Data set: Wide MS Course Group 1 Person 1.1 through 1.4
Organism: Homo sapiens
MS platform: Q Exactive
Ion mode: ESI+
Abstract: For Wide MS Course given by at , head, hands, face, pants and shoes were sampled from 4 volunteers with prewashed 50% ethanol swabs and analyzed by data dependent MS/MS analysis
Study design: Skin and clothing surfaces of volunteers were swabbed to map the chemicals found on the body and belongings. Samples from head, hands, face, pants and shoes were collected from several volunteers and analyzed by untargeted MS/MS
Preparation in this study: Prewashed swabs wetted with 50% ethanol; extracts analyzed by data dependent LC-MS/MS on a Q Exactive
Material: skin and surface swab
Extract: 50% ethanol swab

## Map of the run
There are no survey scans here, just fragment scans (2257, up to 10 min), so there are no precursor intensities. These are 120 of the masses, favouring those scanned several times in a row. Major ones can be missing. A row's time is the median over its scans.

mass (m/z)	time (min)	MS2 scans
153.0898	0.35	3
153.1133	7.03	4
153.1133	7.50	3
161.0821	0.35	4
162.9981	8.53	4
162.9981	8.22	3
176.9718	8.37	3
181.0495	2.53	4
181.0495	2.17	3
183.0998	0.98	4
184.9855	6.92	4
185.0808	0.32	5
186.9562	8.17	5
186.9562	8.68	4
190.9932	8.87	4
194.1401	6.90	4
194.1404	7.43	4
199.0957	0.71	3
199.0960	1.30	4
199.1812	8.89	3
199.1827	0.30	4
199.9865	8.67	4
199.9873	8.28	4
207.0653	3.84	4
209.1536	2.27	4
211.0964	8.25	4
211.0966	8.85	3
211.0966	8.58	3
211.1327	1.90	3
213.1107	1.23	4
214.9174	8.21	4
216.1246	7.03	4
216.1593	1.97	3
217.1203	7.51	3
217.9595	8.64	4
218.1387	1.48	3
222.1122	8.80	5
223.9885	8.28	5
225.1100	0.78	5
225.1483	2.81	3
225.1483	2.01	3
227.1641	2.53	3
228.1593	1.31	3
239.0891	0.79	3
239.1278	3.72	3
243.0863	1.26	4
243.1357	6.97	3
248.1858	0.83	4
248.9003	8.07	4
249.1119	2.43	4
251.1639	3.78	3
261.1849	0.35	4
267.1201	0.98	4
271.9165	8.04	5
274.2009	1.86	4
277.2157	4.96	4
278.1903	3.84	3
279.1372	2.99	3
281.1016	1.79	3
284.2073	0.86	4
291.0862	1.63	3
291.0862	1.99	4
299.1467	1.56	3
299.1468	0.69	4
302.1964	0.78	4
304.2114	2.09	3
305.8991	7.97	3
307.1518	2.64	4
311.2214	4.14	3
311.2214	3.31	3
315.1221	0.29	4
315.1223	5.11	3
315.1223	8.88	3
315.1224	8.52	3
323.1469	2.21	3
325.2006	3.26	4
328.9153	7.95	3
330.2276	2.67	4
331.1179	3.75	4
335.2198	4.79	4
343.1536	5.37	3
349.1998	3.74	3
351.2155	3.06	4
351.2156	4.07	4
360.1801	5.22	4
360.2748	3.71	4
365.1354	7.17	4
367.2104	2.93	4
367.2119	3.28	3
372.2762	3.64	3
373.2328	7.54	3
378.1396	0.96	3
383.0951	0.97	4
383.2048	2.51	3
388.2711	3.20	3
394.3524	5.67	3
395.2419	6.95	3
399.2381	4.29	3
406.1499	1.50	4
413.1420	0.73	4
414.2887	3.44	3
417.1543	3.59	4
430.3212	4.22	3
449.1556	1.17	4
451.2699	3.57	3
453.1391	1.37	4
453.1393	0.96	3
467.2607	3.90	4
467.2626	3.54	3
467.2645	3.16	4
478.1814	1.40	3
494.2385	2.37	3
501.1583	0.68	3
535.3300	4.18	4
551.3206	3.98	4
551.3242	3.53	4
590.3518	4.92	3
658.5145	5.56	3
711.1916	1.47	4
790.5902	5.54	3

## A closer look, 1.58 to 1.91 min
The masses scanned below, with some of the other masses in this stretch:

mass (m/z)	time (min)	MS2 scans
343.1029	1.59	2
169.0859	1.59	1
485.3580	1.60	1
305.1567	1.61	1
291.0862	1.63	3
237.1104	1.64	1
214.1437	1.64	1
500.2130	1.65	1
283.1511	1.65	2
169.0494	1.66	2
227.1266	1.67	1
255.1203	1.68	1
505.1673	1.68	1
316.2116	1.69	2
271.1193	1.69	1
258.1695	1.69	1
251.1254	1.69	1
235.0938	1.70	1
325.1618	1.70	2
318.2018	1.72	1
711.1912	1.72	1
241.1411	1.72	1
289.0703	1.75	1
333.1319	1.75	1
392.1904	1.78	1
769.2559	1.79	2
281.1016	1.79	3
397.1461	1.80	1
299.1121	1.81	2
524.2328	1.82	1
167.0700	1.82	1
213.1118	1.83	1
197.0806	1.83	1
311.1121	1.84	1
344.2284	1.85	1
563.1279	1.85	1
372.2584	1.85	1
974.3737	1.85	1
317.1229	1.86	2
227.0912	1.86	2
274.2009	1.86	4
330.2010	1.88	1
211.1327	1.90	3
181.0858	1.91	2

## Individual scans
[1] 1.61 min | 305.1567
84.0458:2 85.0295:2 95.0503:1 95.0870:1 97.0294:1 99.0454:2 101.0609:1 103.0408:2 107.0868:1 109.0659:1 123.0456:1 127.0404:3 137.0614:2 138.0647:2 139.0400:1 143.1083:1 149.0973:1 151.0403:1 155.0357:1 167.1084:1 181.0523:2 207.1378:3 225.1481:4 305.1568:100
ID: Ion formula C12H26NaO7+; adduct and structure open. This ion alone may not settle the call.

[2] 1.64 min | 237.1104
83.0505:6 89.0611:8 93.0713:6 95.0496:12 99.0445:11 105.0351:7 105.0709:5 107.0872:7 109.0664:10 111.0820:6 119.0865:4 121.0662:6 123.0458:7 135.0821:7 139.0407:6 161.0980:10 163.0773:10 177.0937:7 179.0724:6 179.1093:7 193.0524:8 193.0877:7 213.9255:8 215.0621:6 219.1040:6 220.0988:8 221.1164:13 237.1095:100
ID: Tentative composition C11H18NaO4+. This spectrum alone may not be enough to confirm it.

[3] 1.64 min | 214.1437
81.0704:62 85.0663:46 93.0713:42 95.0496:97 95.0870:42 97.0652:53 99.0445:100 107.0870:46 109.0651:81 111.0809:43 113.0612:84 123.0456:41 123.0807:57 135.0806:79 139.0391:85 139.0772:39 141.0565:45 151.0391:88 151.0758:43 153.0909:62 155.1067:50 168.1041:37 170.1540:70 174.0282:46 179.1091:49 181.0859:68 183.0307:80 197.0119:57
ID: Ion formula C11H20NO3+; adduct and structure open.

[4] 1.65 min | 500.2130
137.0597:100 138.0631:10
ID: Ion C23H34NO11+, likely [M+NH4]+ of C23H30O11; structure open.
Ranked candidates for C23H30O11 [M+NH4]+: Hovetrichoside A, COc1cc(C(CO)C(OC2OC(CO)C(O)C(O)C2O)c2ccc(O)c(OC)c2)ccc1O: 0.12; COc1cc(C(CO)C(O)c2ccc(OC3OC(CO)C(O)C(O)C3O)c(OC)c2)ccc1O: 0.11; other: 0.77
Peak formulas, by exact mass: 137.0597 C8H9O2+

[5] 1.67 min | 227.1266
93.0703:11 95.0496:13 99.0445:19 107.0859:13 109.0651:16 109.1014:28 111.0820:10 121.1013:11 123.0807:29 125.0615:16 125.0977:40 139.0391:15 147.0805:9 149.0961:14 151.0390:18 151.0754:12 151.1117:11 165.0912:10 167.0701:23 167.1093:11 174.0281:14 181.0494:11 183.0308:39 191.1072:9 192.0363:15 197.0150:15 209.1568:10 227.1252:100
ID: Small ions: 151.1117 C10H15O+, 149.0961 C10H13O+, 139.0391 C7H7O3+, 109.1014 C8H13+, 109.0651 C7H9O+, 107.0859 C8H11+, 99.0445 C5H7O2+, 95.0496 C6H7O+, 93.0703 C7H9+.

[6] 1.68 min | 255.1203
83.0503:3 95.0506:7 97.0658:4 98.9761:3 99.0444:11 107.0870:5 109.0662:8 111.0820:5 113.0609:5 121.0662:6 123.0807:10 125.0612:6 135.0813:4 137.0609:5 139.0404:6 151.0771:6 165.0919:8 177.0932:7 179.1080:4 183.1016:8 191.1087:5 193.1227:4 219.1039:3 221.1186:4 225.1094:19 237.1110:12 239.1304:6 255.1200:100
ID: Tentative composition C11H20NaO5+. This spectrum alone may not be enough to confirm it.

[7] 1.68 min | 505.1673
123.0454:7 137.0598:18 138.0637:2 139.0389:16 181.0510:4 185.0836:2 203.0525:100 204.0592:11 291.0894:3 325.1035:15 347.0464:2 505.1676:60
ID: Elutes with scan 4, and together they fit one molecule, C23H30O11, as [M+NH4]+ there and [M+Na]+ here. [M+Na]+ of C23H30O11; a weak lead is Hovetrichoside A, COc1cc(C(CO)C(OC2OC(CO)C(O)C(O)C2O)c2ccc(O)c(OC)c2)ccc1O or something close to it.
Peak formulas, by exact mass: 137.0598 C8H9O2+; 139.0389 C7H7O3+; 203.0525 C6H12NaO6+; 325.1035 C17H18NaO5+ (loss of C6H12O6); 505.1676 C23H30NaO11+ precursor

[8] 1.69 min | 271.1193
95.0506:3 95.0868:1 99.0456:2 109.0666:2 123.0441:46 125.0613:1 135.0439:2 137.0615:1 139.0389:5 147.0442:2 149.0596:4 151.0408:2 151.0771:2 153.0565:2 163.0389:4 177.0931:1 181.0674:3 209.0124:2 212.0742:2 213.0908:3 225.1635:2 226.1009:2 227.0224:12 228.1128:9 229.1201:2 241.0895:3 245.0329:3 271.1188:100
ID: Losses from the precursor: HNCO to 228.1128. Small ions: 139.0389 C7H7O3+, 123.0441 C7H7O2+. Ranked ion formulas (unconfirmed): C14H15N4O2+ 0.13.

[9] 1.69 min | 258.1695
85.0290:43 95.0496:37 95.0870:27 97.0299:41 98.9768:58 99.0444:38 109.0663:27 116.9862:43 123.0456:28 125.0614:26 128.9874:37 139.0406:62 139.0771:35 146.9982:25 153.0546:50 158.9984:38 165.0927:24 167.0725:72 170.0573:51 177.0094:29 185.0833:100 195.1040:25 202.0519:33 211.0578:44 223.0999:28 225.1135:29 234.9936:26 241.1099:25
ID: Tentative composition C13H24NO4+. Some main peaks are unassigned, so the spectrum may be mixed.

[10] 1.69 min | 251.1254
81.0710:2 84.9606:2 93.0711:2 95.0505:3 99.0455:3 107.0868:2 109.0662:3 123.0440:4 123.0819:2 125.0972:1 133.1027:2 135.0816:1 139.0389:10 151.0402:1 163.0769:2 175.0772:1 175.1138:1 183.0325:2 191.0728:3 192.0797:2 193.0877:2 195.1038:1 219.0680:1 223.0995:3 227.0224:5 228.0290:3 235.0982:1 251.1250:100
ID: Ion C12H20NaO4+, likely [M+Na]+ of C12H20O4; structure open.

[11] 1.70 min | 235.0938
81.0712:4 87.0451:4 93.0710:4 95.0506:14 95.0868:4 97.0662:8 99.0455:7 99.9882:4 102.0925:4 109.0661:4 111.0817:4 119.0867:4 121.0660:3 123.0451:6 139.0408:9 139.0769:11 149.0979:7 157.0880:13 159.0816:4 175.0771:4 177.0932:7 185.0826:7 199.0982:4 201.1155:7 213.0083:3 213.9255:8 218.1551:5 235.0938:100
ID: Ion formula C11H16NaO4+; adduct and structure open. This ion alone may not settle the call.

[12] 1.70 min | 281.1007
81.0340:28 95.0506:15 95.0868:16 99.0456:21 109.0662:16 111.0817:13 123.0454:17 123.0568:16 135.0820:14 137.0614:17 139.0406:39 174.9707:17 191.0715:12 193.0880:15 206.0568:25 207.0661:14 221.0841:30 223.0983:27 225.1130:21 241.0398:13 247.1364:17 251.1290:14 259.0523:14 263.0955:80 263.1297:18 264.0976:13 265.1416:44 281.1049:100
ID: Ion formula C14H17O6+; adduct and structure open. This scan alone may not settle the call.

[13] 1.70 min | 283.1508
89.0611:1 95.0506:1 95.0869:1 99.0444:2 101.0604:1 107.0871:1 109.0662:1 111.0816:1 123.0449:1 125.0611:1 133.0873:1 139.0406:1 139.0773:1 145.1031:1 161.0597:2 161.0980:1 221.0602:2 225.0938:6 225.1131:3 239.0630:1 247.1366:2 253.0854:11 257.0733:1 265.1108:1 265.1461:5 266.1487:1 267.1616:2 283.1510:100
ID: Small ions: 101.0604 C5H9O2+, 99.0444 C5H7O2+.

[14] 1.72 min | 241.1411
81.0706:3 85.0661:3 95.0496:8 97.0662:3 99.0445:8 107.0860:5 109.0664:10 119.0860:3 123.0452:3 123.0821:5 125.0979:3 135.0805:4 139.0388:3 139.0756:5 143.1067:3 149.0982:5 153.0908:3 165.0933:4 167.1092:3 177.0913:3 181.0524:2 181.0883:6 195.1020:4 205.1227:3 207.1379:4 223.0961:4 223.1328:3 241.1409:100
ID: Tentative composition C11H22NaO4+. This scan alone may not settle the call.

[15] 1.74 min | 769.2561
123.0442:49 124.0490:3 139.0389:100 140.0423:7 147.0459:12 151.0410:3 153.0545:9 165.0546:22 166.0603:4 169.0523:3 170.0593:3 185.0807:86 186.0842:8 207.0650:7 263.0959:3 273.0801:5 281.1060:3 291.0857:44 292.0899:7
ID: Tentative composition C35H45O19+.
Peak formulas, by exact mass: 123.0442 C7H7O2+; 139.0389 C7H7O3+; 153.0545 C8H9O3+; 165.0546 C9H9O3+; 185.0807 C9H13O4+; 207.0650 C11H11O4+; 291.0857 C15H15O6+

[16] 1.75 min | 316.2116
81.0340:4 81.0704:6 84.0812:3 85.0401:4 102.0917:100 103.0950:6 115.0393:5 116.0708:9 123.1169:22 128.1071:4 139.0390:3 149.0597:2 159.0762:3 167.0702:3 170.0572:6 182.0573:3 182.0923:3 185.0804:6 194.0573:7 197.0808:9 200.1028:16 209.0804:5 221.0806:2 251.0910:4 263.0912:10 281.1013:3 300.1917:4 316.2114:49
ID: Ion C16H30NO5+, likely [M+H]+ of C16H29NO5; structure open.
Ranked candidates for C16H29NO5 [M+H]+: COC(=O)CCC(=O)OCCN1C(C)(C)CC(O)CC1(C)C: 0.13; other: 0.87
Peak formulas, by exact mass: 81.0704 C6H9+; 102.0917 C5H12NO+; 115.0393 C5H7O3+; 116.0708 C5H10NO2+; 123.1169 C9H15+ (loss of C7H15NO5); 128.1071 C7H14NO+ (loss of C9H16O4); 185.0804 C9H13O4+ (loss of C7H17NO); 316.2114 C16H30NO5+ precursor

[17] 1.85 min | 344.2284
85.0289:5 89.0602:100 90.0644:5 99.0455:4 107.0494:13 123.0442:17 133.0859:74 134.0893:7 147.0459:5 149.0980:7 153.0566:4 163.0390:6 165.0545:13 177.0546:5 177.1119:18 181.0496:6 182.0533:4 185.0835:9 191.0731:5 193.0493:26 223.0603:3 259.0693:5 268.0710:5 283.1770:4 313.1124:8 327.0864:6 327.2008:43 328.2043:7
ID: Likely heptaethylene glycol, OCCOCCOCCOCCOCCOCCOCCO (C14H30O8, [M+NH4]+).
Ranked candidates for C14H30O8 [M+NH4]+: heptaethylene glycol, OCCOCCOCCOCCOCCOCCOCCO: 0.79; other: 0.21
Peak formulas, by exact mass: 85.0289 C4H5O2+; 89.0602 C4H9O2+ (*CCOCCO); 107.0494 C7H7O+; 123.0442 C7H7O2+; 133.0859 C6H13O3+ (*CCOCCOCCO); 165.0545 C9H9O3+; 177.1119 C8H17O4+ (*CCOCCOCCOCCO); 327.2008 C14H31O8+ (loss of NH3)

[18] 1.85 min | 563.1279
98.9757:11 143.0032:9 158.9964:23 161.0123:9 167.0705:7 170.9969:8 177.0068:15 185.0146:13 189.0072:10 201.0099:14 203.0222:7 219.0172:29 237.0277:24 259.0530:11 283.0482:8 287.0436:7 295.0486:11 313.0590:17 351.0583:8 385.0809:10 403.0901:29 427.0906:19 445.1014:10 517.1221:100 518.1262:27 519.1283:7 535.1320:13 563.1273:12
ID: Losses from the precursor: CO to 535.1320, CH2O2 to 517.1221.

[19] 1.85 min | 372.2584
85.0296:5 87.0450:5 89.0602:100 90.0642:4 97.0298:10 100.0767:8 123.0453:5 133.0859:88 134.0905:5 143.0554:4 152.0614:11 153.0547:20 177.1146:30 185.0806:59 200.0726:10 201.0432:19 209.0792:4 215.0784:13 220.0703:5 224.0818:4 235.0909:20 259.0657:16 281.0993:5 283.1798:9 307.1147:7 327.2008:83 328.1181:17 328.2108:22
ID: Tentative composition C16H38NO8+.
Peak formulas, by exact mass: 87.0450 C4H7O2+; 89.0602 C4H9O2+; 133.0859 C6H13O3+; 153.0547 C8H9O3+; 177.1146 C11H15NO+•; 185.0806 C9H13O4+; 327.2008 C14H31O8+ (loss of C2H7N)

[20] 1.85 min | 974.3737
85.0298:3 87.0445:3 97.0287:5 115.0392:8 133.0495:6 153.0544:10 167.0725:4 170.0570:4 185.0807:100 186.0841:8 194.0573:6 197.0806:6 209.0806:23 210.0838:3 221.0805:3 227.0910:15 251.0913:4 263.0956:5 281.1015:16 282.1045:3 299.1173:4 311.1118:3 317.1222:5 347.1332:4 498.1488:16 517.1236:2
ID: Tentative composition C40H64NO26+.
Peak formulas, by exact mass: 97.0287 C5H5O2+; 115.0392 C5H7O3+; 133.0495 C5H9O4+; 153.0544 C8H9O3+; 185.0807 C9H13O4+; 197.0806 C10H13O4+; 209.0806 C11H13O4+; 227.0910 C11H15O5+; 251.0913 C13H15O5+; 281.1015 C14H17O6+; 317.1222 C14H21O8+; 498.1488 C36H20NO2+

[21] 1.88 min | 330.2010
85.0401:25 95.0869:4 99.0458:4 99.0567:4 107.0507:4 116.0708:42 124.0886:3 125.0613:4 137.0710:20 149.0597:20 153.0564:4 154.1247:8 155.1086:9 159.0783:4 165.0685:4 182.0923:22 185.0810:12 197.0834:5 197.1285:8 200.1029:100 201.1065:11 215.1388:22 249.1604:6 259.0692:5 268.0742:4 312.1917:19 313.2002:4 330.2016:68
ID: Losses from the precursor: H2O to 312.1917. Ranked ion formulas (unconfirmed): C15H28N3O5+ 0.64. Top candidate: [M+H]+ of C15H27N3O5. If C15H28N3O5+: assigned ions: 312.1917 C15H26N3O4+, 249.1604 C14H21N2O2+, 215.1388 C10H19N2O3+, 200.1029 C8H14N3O3+, 197.1285 C10H17N2O2+, 185.0810 C9H13O4+, 182.0923 C8H12N3O2+, 149.0597 C9H9O2+, 137.0710 C7H9N2O+, 116.0708 C5H10NO2+, 85.0401 C3H5N2O+.

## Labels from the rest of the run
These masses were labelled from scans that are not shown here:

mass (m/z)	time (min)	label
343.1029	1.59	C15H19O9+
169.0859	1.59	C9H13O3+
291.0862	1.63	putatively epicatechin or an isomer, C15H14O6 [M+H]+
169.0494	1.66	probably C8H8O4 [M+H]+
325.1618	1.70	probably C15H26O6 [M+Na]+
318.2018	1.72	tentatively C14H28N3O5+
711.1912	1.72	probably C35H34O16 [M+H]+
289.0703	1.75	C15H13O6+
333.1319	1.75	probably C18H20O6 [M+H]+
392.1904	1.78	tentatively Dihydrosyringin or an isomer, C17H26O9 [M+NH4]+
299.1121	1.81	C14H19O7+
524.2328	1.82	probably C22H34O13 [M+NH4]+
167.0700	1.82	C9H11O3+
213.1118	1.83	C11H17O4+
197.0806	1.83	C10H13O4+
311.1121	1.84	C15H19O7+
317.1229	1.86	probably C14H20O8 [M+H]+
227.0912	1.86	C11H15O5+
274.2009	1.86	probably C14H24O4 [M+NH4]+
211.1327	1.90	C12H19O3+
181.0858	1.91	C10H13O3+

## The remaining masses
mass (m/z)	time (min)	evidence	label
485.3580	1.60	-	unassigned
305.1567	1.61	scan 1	probably C12H26NaO7+
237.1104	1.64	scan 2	tentatively C11H18NaO4+
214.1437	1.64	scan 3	probably C11H20NO3+
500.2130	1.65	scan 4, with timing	probably [M+NH4]+ of the molecule that gives 505.1673 (tentatively Hovetrichoside A or an isomer)
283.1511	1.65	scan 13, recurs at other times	unassigned (perhaps background, or a peak's tail)
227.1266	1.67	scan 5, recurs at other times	unassigned (perhaps background, or a peak's tail)
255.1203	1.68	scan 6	tentatively C11H20NaO5+
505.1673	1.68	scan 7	tentatively Hovetrichoside A or an isomer, C23H30O11 [M+Na]+
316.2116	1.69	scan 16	probably C16H29NO5 [M+H]+
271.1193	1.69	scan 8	unassigned
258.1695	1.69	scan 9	tentatively C13H24NO4+ (the spectrum may be mixed)
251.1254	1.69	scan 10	probably C12H20O4 [M+Na]+
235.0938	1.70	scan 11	probably C11H16NaO4+
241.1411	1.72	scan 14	tentatively C11H22NaO4+
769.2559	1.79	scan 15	tentatively C35H45O19+
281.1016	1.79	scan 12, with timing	probably [M+H-2H2O]+ of the molecule that gives 317.1229 (C14H20O8)
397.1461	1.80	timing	probably [M+Na]+ of the molecule that gives 392.1904 (tentatively Dihydrosyringin or an isomer)
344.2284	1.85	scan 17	likely heptaethylene glycol, C14H30O8 [M+NH4]+, usually a lab contaminant
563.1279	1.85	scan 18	unassigned
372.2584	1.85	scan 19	tentatively C16H38NO8+
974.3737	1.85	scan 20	tentatively C40H64NO26+
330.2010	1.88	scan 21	unassigned

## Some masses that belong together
- At 1.68 min, 2 masses probably come from one molecule, tentatively Hovetrichoside A or an isomer (C23H30O11): 505.1673 [M+Na]+ and 500.2130 [M+NH4]+.
- At 1.78 min, 2 masses probably come from one molecule, tentatively Dihydrosyringin or an isomer (C17H26O9): 392.1904 [M+NH4]+ and 397.1461 [M+Na]+.
- At 1.86 min, 2 masses probably come from one molecule, C14H20O8: 317.1229 [M+H]+ and 281.1016 [M+H-2H2O]+.